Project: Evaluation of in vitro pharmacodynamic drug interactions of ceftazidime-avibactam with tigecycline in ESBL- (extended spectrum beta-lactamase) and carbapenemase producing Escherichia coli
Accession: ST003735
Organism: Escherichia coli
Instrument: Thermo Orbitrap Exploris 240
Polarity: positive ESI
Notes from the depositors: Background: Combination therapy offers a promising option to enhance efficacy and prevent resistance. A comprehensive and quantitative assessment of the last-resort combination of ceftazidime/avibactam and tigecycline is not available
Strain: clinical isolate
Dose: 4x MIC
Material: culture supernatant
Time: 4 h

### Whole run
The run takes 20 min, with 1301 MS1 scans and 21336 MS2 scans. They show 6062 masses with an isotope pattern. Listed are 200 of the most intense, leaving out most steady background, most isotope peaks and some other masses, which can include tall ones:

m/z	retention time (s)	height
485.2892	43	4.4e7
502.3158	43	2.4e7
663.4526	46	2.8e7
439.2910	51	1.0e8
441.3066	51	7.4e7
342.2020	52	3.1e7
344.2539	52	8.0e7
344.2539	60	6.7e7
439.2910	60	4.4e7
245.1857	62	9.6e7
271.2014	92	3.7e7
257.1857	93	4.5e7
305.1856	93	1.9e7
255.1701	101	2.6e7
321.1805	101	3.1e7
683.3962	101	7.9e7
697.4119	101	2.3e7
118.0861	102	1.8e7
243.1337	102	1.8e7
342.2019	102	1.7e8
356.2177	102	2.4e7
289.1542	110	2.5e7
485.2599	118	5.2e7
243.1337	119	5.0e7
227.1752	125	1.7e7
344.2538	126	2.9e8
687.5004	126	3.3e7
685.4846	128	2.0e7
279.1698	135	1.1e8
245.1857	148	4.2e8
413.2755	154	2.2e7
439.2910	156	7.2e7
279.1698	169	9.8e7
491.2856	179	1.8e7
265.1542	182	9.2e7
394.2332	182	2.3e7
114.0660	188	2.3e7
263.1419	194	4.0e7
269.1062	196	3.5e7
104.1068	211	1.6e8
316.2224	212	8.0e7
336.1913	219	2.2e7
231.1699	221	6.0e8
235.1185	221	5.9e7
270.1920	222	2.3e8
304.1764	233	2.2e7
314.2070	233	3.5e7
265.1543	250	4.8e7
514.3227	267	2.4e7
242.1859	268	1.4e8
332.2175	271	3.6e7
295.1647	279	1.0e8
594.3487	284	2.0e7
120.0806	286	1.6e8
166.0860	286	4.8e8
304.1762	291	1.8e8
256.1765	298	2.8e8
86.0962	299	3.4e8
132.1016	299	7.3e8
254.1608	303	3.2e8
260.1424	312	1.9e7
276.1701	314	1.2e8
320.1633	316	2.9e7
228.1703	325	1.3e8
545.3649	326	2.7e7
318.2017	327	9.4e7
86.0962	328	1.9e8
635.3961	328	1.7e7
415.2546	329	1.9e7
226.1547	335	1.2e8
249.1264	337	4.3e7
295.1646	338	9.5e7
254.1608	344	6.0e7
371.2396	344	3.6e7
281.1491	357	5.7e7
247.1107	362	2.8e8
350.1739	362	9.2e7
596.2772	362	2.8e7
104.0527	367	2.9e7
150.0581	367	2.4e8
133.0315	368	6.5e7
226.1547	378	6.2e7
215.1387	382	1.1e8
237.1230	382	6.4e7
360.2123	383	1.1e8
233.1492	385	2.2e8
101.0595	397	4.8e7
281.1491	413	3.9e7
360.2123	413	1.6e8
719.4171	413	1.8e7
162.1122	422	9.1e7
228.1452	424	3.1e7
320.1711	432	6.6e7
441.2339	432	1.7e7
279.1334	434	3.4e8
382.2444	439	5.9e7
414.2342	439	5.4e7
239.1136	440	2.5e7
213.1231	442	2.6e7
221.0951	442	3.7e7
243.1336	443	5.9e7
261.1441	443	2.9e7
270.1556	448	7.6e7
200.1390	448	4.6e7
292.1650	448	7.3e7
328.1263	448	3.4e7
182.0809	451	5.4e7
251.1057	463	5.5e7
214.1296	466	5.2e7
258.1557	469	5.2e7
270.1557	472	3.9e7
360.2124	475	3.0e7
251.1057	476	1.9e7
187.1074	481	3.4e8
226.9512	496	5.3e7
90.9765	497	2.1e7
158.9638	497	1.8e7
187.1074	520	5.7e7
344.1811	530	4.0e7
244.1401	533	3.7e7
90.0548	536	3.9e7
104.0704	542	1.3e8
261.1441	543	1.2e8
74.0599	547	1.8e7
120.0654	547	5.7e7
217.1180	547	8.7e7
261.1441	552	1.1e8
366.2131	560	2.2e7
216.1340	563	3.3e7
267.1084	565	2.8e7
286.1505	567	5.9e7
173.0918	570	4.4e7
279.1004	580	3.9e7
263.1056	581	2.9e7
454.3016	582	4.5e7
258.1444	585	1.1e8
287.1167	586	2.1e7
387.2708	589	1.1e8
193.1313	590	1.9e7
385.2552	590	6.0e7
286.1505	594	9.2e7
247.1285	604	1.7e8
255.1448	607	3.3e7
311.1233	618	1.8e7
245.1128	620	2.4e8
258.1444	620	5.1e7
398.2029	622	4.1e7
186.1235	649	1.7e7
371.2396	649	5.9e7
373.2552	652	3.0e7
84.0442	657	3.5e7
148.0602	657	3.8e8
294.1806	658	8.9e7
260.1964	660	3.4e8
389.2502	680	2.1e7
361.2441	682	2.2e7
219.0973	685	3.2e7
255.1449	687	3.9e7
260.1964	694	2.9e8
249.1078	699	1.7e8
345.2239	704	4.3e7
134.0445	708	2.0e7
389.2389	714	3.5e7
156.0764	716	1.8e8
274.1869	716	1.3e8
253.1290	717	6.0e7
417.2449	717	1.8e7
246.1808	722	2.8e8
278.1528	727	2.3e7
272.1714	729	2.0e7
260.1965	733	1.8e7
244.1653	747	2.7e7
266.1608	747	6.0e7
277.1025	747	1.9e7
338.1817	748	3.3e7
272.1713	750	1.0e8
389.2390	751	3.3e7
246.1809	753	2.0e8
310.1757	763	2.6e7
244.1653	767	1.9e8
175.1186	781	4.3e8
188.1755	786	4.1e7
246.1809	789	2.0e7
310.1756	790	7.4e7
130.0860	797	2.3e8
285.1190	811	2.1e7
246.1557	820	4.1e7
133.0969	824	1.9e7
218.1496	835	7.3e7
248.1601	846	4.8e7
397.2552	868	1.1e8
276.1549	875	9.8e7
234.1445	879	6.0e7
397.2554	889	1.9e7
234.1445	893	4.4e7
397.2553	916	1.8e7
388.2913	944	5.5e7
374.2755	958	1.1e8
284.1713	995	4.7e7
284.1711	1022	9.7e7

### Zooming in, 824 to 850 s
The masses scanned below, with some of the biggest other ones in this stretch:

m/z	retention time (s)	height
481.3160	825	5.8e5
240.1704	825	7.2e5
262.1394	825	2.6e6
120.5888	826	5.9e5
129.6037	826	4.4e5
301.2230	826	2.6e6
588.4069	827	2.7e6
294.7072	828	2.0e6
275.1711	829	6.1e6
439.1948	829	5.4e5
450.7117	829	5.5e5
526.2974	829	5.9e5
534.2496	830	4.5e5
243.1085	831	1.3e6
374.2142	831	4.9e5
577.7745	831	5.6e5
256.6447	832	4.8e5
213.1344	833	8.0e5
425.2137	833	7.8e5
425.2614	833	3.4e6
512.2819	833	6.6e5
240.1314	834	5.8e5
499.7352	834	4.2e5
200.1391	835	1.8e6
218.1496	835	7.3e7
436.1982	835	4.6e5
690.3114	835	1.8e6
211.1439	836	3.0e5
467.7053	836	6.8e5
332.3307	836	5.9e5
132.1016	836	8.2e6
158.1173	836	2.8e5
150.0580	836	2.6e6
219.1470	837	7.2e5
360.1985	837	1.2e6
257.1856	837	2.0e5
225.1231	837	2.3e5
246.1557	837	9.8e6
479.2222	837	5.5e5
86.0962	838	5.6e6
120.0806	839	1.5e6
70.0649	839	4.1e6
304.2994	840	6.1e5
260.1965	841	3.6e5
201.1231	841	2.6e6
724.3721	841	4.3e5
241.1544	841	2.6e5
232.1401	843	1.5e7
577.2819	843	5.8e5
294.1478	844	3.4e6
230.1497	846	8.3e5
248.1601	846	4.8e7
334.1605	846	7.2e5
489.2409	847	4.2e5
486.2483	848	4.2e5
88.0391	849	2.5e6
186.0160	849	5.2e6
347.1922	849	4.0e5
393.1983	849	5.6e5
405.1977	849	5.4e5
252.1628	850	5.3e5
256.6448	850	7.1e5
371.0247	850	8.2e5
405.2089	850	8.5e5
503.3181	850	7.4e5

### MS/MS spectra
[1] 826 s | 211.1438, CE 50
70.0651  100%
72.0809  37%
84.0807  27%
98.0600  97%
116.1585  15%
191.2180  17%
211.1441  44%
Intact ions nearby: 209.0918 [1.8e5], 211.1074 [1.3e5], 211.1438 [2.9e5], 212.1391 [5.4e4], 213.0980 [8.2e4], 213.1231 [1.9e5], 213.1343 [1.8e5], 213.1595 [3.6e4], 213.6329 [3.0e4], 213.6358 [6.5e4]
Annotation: Composition C11H19N2O2+; not identified further. (p = 1.00).
Annotated peaks: 211.1441 C11H19N2O2+ precursor | 98.0600 C5H8NO+ | 84.0807 C5H10N+ | 72.0809 C4H10N+ | 70.0651 C4H8N+

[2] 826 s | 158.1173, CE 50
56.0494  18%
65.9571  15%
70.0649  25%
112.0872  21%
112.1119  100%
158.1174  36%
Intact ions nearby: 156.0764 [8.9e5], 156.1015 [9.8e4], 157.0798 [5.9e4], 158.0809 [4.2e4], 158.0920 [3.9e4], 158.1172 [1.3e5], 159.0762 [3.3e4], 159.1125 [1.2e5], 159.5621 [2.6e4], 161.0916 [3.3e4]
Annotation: Likely formula C8H15NO2 ([M+H]+, ion C8H16NO2+). (p = 0.98). Likely class: Carboxylic acids and derivatives.
Annotated peaks: 158.1174 C8H16NO2+ precursor | 112.1119 C7H14N+ | 70.0649 C4H8N+ | 56.0494 C3H6N+

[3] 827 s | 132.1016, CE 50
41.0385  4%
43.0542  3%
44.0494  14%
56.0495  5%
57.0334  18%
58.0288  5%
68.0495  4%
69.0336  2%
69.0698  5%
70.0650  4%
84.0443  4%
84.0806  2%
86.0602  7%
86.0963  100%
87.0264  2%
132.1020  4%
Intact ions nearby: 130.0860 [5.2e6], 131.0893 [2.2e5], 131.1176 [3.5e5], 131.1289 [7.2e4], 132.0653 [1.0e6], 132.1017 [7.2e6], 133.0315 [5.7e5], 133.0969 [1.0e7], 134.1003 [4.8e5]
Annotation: C6H13NO2, [M+H]+: Leucine or an isomer (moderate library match). CC(C)CC(N)C(=O)O The spectrum does not separate it from Norleucine (CCCCC(N)C(=O)O).
Annotated peaks: 132.1020 C6H14NO2+ precursor | 86.0963 C5H12N+ | 69.0698 C5H9+ | 44.0494 C2H6N+ | 43.0542 C3H7+ | 41.0385 C3H5+

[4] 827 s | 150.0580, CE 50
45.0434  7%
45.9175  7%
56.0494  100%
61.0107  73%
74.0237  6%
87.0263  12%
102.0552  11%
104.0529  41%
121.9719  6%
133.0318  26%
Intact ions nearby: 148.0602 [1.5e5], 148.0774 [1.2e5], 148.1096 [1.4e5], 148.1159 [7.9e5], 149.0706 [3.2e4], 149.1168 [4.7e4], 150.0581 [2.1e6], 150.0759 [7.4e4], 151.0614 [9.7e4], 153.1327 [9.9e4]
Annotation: C5H11NO2S, seen as [M+H]+. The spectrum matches Methionine, CSCCC(N)C(=O)O (MSI level 2). Isomers are not excluded.
Annotated peaks: 133.0318 C5H9O2S+ | 104.0529 C4H10NS+ | 102.0552 C4H8NO2+ | 87.0263 C4H7S+ | 74.0237 C2H4NO2+ | 61.0107 C2H5S+ | 56.0494 C3H6N+

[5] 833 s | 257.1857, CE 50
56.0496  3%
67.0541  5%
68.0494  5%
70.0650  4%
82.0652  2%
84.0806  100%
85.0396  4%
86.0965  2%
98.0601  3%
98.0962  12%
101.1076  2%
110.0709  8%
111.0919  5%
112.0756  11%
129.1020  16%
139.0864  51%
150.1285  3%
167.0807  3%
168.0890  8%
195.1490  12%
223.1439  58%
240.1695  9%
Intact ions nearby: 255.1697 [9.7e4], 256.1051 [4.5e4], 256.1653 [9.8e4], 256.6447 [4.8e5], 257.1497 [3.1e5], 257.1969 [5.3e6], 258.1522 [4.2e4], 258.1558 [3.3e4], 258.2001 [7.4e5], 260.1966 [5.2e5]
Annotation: Tentative composition C13H25N2O3+. (p = 0.54) The spectrum may be mixed.
Annotated peaks: 223.1439 C12H19N2O2+ | 195.1490 C11H19N2O+ | 139.0864 C7H11N2O+ | 129.1020 C6H13N2O+ | 112.0756 C6H10NO+ | 111.0919 C6H11N2+ | 98.0962 C6H12N+ | 85.0396 C3H5N2O+ | 84.0806 C5H10N+ | 68.0494 C4H6N+ | 67.0541 C5H7+

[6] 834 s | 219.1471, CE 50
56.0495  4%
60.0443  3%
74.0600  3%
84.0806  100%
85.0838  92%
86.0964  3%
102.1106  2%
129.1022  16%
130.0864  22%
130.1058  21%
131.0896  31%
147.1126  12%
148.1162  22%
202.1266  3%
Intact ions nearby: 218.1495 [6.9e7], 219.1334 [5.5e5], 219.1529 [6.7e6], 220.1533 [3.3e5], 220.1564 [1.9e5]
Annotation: Small ions: 130.0864 C6H12NO2+, 129.1022 C6H13N2O+, 84.0806 C5H10N+. Often a marker: 84.0806 (lysine or pipecolate immonium); isomers are possible. The spectrum may be mixed.

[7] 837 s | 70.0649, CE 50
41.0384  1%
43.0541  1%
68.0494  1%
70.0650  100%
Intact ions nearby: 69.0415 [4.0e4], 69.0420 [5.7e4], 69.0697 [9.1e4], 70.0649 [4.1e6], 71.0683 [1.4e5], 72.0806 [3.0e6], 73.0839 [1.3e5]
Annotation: Composition C4H8N+; not identified further. Possibly formed in the source. (p = 0.99).
Annotated peaks: 70.0650 C4H8N+ precursor | 43.0541 C3H7+ | 41.0384 C3H5+

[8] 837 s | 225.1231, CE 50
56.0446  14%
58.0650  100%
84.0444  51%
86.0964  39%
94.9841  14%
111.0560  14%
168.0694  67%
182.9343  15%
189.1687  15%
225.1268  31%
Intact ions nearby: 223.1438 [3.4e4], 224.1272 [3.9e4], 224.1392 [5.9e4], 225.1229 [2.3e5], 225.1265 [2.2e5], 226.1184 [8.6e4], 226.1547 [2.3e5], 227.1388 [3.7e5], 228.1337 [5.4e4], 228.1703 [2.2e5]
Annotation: Composition C11H17N2O3+; not identified further. A better scan would help confirm this. (p = 0.97).
Annotated peaks: 111.0560 C5H7N2O+ | 86.0964 C5H12N+ | 84.0444 C4H6NO+ | 58.0650 C3H8N+

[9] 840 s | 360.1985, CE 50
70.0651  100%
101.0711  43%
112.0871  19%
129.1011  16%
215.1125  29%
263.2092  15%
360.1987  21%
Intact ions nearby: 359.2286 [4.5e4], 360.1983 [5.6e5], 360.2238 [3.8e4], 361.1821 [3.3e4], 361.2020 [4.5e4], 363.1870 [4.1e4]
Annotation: Likely formula C13H25N7O5 ([M+H]+, ion C13H26N7O5+). (p = 0.91).
Annotated peaks: 360.1987 C13H26N7O5+ precursor | 112.0871 C5H10N3+ | 101.0711 C4H9N2O+ | 70.0651 C4H8N+

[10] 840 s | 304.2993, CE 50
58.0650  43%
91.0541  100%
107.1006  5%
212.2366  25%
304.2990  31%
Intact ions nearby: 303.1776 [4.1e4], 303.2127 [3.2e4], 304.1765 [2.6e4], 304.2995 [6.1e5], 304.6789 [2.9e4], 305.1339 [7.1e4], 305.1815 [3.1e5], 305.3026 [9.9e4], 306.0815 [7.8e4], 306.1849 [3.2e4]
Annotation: [M]+ of C21H38N: Benzododecinium, CCCCCCCCCCCC[N+](C)(C)Cc1ccccc1, or an isomer much like it. (p = 0.97). Likely class: Benzene and substituted derivatives.
Annotated peaks: 304.2990 C21H38N+ precursor | 212.2366 C14H30N+ | 91.0541 C7H7+ | 58.0650 C3H8N+

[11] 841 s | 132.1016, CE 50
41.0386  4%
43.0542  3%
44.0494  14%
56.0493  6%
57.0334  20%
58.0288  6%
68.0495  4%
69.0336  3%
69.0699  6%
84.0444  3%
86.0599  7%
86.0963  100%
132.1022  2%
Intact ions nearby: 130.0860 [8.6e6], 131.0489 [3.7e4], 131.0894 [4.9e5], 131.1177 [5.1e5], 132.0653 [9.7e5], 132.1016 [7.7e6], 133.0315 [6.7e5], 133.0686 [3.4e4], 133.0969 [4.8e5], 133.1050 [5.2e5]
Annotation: C6H13NO2, [M+H]+: Leucine or an isomer (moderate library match). C(N)(CC(C)C)C(=O)O Alternative with the same formula: Norleucine (CCCCC(N)C(=O)O).
Annotated peaks: 132.1022 C6H14NO2+ precursor | 86.0963 C5H12N+ | 69.0699 C5H9+ | 44.0494 C2H6N+ | 43.0542 C3H7+ | 41.0386 C3H5+

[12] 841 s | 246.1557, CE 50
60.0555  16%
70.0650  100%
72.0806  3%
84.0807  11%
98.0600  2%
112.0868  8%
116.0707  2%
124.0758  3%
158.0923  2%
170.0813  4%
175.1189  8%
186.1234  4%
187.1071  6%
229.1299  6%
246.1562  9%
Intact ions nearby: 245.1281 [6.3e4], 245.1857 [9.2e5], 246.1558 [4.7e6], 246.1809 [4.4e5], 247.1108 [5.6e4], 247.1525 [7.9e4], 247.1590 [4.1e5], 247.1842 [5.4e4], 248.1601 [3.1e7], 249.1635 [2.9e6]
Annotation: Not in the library, but it fragments like 2-(2-amino-5-carbamimidamidopentanamido)-3-methylpentanoic acid (CCC(C)C(NC(=O)C(N)CCCN=C(N)N)C(=O)O) offset by -42.0470 = -C3H6. (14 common, 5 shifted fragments) Likely C9H19N5O3, observed as [M+H]+. The formula is firmer than the structure.
Annotated peaks: 246.1562 C9H20N5O3+ precursor | 229.1299 C9H17N4O3+ | 187.1071 C8H15N2O3+ | 186.1234 C8H16N3O2+ | 175.1189 C6H15N4O2+ | 158.0923 C6H12N3O2+ | 116.0707 C5H10NO2+ | 112.0868 C5H10N3+ | 98.0600 C5H8NO+ | 84.0807 C5H10N+ | 72.0806 C4H10N+ | 70.0650 C4H8N+

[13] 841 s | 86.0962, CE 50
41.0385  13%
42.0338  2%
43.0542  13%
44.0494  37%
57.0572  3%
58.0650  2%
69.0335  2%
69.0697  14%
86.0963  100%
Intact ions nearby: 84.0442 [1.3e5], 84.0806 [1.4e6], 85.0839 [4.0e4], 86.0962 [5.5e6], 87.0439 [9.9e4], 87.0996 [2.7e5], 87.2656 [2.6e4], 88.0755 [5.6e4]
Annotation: Composition C5H12N+; not identified further. Possibly formed in the source. (p = 1.00).
Annotated peaks: 86.0963 C5H12N+ precursor | 69.0697 C5H9+ | 58.0650 C3H8N+ | 44.0494 C2H6N+ | 43.0542 C3H7+ | 42.0338 C2H4N+ | 41.0385 C3H5+

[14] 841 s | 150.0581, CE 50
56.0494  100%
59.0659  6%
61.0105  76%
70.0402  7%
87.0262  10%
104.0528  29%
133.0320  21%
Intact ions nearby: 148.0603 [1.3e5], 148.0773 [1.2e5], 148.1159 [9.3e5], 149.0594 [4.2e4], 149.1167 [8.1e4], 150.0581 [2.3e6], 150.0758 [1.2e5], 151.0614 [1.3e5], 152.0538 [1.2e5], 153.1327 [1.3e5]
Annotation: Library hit: Methionine; C5H11NO2S; [M+H]+; CSCCC(N)C(=O)O. A positional isomer or stereoisomer could give the same spectrum.
Annotated peaks: 133.0320 C5H9O2S+ | 104.0528 C4H10NS+ | 87.0262 C4H7S+ | 61.0105 C2H5S+ | 56.0494 C3H6N+

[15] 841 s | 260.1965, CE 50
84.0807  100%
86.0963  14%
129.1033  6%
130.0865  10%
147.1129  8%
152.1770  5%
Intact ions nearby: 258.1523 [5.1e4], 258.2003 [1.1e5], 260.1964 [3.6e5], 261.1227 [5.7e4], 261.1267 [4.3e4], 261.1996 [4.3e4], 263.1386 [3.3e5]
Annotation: [M+H]+, C12H25N3O3, NC(CCCCN)C(=O)NC(CC(C)C)C(=O)O, H-Lys-Leu-OH [level 2] The spectrum does not separate it from Lysyl-Isoleucine (CCC(C)C(NC(=O)C(N)CCCCN)C(=O)O).
Annotated peaks: 147.1129 C6H15N2O2+ | 130.0865 C6H12NO2+ | 86.0963 C5H12N+ | 84.0807 C5H10N+

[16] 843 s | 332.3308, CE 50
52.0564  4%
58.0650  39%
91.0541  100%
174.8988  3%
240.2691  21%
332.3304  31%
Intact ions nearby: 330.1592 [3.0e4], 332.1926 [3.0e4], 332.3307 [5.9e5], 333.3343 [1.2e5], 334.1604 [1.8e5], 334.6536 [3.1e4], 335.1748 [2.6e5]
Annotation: [M]+ of C23H42N: Benzyl-dimethyl-tetradecylammonium, CCCCCCCCCCCCCC[N+](C)(C)Cc1ccccc1, or an isomer much like it. (p = 0.96).
Annotated peaks: 332.3304 C23H42N+ precursor | 240.2691 C16H34N+ | 91.0541 C7H7+ | 58.0650 C3H8N+

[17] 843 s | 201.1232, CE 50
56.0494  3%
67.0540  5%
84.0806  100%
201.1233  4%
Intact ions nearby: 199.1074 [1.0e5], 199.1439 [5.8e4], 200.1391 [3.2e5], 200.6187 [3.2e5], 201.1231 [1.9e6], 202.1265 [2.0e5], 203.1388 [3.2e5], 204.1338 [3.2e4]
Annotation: Composition C9H17N2O3+; not identified further. (p = 0.99). Likely class: Carboxylic acids and derivatives.
Annotated peaks: 201.1233 C9H17N2O3+ precursor | 84.0806 C5H10N+ | 67.0540 C5H7+

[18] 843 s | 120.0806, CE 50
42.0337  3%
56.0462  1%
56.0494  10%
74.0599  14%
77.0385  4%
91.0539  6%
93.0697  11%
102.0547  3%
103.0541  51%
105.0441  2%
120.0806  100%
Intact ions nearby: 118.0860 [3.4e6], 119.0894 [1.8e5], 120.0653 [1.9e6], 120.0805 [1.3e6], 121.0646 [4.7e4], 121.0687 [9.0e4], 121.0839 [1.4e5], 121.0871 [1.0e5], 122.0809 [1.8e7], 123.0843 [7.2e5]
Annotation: Composition C8H10N+; not identified further. Possibly formed in the source. (p = 1.00).
Annotated peaks: 120.0806 C8H10N+ precursor | 103.0541 C8H7+ | 93.0697 C7H9+ | 91.0539 C7H7+ | 77.0385 C6H5+ | 56.0494 C3H6N+ | 42.0337 C2H4N+

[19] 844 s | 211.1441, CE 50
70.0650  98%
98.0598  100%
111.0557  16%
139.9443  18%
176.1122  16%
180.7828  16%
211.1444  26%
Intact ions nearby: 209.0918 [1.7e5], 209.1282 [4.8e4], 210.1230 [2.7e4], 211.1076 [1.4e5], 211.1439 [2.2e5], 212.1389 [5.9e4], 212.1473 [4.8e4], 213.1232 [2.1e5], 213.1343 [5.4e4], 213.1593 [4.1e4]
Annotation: Composition C11H19N2O2+; not identified further. (p = 1.00).
Annotated peaks: 211.1444 C11H19N2O2+ precursor | 111.0557 C5H7N2O+ | 98.0598 C5H8NO+ | 70.0650 C4H8N+

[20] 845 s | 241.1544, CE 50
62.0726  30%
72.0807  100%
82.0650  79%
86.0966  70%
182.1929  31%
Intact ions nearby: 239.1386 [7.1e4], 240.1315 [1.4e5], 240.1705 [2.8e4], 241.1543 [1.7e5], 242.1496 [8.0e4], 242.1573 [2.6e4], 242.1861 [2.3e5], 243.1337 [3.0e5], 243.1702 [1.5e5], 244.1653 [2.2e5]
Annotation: Composition C12H21N2O3+; not identified further. (p = 0.96).
Annotated peaks: 86.0966 C5H12N+ | 82.0650 C5H8N+ | 72.0807 C4H10N+
Structure candidates for C12H20N2O3 [M+H]+, most likely first: 3-butan-2-yl-1-(oxolan-3-yl)piperazine-2,5-dione, CCC(C)C1NC(=O)CN(C2CCOC2)C1=O, p=0.15 | none of these, p=0.85

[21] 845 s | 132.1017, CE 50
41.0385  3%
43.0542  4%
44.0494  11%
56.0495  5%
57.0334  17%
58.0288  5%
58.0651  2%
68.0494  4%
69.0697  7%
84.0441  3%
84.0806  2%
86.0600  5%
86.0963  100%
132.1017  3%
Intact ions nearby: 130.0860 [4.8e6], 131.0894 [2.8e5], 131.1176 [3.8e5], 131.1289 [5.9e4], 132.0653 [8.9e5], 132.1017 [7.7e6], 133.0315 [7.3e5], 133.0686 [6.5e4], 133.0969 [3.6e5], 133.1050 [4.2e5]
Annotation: C6H13NO2, [M+H]+: Leucine or an isomer (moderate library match). CC(C)CC(N)C(=O)O Ambiguous: Norleucine (CCCCC(N)C(=O)O) fits too.
Annotated peaks: 132.1017 C6H14NO2+ precursor | 86.0963 C5H12N+ | 69.0697 C5H9+ | 44.0494 C2H6N+ | 43.0542 C3H7+ | 41.0385 C3H5+

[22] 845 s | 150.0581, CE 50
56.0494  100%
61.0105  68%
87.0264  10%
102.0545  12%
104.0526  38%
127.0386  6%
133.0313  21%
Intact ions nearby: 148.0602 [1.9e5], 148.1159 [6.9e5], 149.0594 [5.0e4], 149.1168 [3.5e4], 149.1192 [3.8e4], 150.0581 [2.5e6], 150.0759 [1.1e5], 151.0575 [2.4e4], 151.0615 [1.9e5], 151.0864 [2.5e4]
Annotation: Methionine, C5H11NO2S, [M+H]+, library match (level 2). SMILES CSCCC(N)C(=O)O.
Annotated peaks: 133.0313 C5H9O2S+ | 104.0526 C4H10NS+ | 102.0545 C4H8NO2+ | 87.0264 C4H7S+ | 61.0105 C2H5S+ | 56.0494 C3H6N+

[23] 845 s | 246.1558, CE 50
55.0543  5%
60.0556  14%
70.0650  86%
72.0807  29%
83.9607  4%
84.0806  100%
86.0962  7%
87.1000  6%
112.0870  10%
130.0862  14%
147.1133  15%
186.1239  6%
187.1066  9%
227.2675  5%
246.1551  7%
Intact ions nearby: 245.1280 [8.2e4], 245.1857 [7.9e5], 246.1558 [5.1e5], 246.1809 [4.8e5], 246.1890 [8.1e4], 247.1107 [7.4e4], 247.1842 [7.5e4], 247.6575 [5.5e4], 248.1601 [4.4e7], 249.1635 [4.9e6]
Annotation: Likely formula C9H19N5O3 ([M+H]+, ion C9H20N5O3+). (p = 0.97). Likely class: Carboxylic acids and derivatives.
Annotated peaks: 246.1551 C9H20N5O3+ precursor | 187.1066 C8H15N2O3+ | 186.1239 C8H16N3O2+ | 147.1133 C6H15N2O2+ | 130.0862 C6H12NO2+ | 112.0870 C5H10N3+ | 86.0962 C5H12N+ | 84.0806 C5H10N+ | 72.0807 C4H10N+ | 70.0650 C4H8N+ | 55.0543 C4H7+
Structure candidates for C9H19N5O3 [M+H]+, most likely first: Arginylalanine, CC(NC(=O)C(N)CCCNC(=N)N)C(=O)O, p=0.11 | none of these, p=0.89

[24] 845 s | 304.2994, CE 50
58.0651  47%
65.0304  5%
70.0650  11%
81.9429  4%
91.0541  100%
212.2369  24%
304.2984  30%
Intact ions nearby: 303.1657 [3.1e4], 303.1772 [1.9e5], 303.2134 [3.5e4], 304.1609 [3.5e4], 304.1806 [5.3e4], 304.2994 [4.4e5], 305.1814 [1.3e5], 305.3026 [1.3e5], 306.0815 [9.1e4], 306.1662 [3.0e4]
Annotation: Composition C21H38N+; not identified further. (p = 1.00).
Annotated peaks: 304.2984 C21H38N+ precursor | 212.2369 C14H30N+ | 91.0541 C7H7+ | 70.0650 C4H8N+ | 58.0651 C3H8N+

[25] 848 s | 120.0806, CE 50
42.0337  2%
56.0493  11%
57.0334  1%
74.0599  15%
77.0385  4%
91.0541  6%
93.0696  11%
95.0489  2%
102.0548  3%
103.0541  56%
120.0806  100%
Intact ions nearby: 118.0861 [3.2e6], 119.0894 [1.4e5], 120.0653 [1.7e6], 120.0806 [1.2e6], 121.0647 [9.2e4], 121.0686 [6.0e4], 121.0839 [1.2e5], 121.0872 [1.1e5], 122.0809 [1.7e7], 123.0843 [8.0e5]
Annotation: Composition C8H10N+; not identified further. Possibly formed in the source. (p = 1.00).
Annotated peaks: 120.0806 C8H10N+ precursor | 103.0541 C8H7+ | 93.0696 C7H9+ | 91.0541 C7H7+ | 77.0385 C6H5+ | 56.0493 C3H6N+

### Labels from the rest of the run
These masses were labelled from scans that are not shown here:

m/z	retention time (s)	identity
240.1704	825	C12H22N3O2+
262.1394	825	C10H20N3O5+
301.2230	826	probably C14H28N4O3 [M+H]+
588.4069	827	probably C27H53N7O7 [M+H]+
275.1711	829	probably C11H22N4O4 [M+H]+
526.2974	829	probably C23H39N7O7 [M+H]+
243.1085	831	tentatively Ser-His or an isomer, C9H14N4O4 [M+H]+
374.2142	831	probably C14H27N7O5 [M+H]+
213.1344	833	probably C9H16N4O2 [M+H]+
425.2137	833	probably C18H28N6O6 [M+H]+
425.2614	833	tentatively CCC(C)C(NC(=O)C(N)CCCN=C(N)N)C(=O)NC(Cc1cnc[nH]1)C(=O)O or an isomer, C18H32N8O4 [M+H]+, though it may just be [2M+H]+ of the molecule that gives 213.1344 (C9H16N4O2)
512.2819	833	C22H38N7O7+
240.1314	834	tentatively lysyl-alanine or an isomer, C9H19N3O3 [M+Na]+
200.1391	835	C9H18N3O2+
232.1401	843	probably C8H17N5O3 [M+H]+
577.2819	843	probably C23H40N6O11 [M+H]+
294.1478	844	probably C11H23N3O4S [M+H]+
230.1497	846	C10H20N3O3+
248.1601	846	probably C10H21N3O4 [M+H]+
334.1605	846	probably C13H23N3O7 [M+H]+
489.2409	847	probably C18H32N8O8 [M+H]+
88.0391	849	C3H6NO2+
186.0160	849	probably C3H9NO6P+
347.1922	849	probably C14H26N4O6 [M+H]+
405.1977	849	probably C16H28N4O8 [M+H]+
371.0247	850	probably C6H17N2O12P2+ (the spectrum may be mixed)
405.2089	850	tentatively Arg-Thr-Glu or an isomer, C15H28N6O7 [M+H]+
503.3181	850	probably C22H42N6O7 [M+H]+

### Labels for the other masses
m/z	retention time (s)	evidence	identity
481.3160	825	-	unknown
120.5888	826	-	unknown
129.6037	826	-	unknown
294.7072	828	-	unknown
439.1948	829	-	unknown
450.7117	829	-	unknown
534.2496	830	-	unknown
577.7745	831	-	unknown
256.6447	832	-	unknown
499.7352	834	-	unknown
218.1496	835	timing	probably [M+H]+ of the molecule that gives 240.1314 (tentatively lysyl-alanine or an isomer)
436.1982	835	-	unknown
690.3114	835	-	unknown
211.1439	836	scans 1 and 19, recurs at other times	C11H19N2O2+ (perhaps background, or a peak's tail)
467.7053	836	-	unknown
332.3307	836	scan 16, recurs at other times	Benzyl-dimethyl-tetradecylammonium or an isomer, C23H42N [M]+, usually a lab contaminant (perhaps background, or a peak's tail)
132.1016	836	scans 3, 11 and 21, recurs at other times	tentatively Leucine or an isomer, C6H13NO2 [M+H]+ (perhaps background, or a peak's tail)
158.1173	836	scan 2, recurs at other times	probably C8H15NO2 [M+H]+ (perhaps background, or a peak's tail)
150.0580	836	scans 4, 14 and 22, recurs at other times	putatively Methionine, C5H11NO2S [M+H]+ (perhaps background, or a peak's tail)
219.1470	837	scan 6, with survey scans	probably an isotope peak of 218.1496
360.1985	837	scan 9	probably C13H25N7O5 [M+H]+
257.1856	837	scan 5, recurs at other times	tentatively C13H25N2O3+ (the spectrum may be mixed) (perhaps background, or a peak's tail)
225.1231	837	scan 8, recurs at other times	probably C11H17N2O3+ (perhaps background, or a peak's tail)
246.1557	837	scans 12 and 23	probably C9H19N5O3 [M+H]+
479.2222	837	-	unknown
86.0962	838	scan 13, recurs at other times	C5H12N+ (perhaps background, or a peak's tail)
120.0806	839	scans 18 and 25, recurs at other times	C8H10N+ (perhaps background, or a peak's tail)
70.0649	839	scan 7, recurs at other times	C4H8N+ (perhaps background, or a peak's tail)
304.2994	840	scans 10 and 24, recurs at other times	Benzododecinium or an isomer, C21H38N [M]+, usually a lab contaminant (perhaps background, or a peak's tail)
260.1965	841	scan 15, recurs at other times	putatively H-Lys-Leu-OH or an isomer, C12H25N3O3 [M+H]+ (perhaps background, or a peak's tail)
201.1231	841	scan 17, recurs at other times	C9H17N2O3+ (perhaps background, or a peak's tail)
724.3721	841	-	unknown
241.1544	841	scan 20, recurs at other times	C12H21N2O3+ (perhaps background, or a peak's tail)
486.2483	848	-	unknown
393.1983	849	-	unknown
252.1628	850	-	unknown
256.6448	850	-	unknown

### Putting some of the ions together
- At 834 s, 2 masses probably come from one molecule, tentatively lysyl-alanine or an isomer (C9H19N3O3): 240.1314 [M+Na]+ and 218.1496 [M+H]+.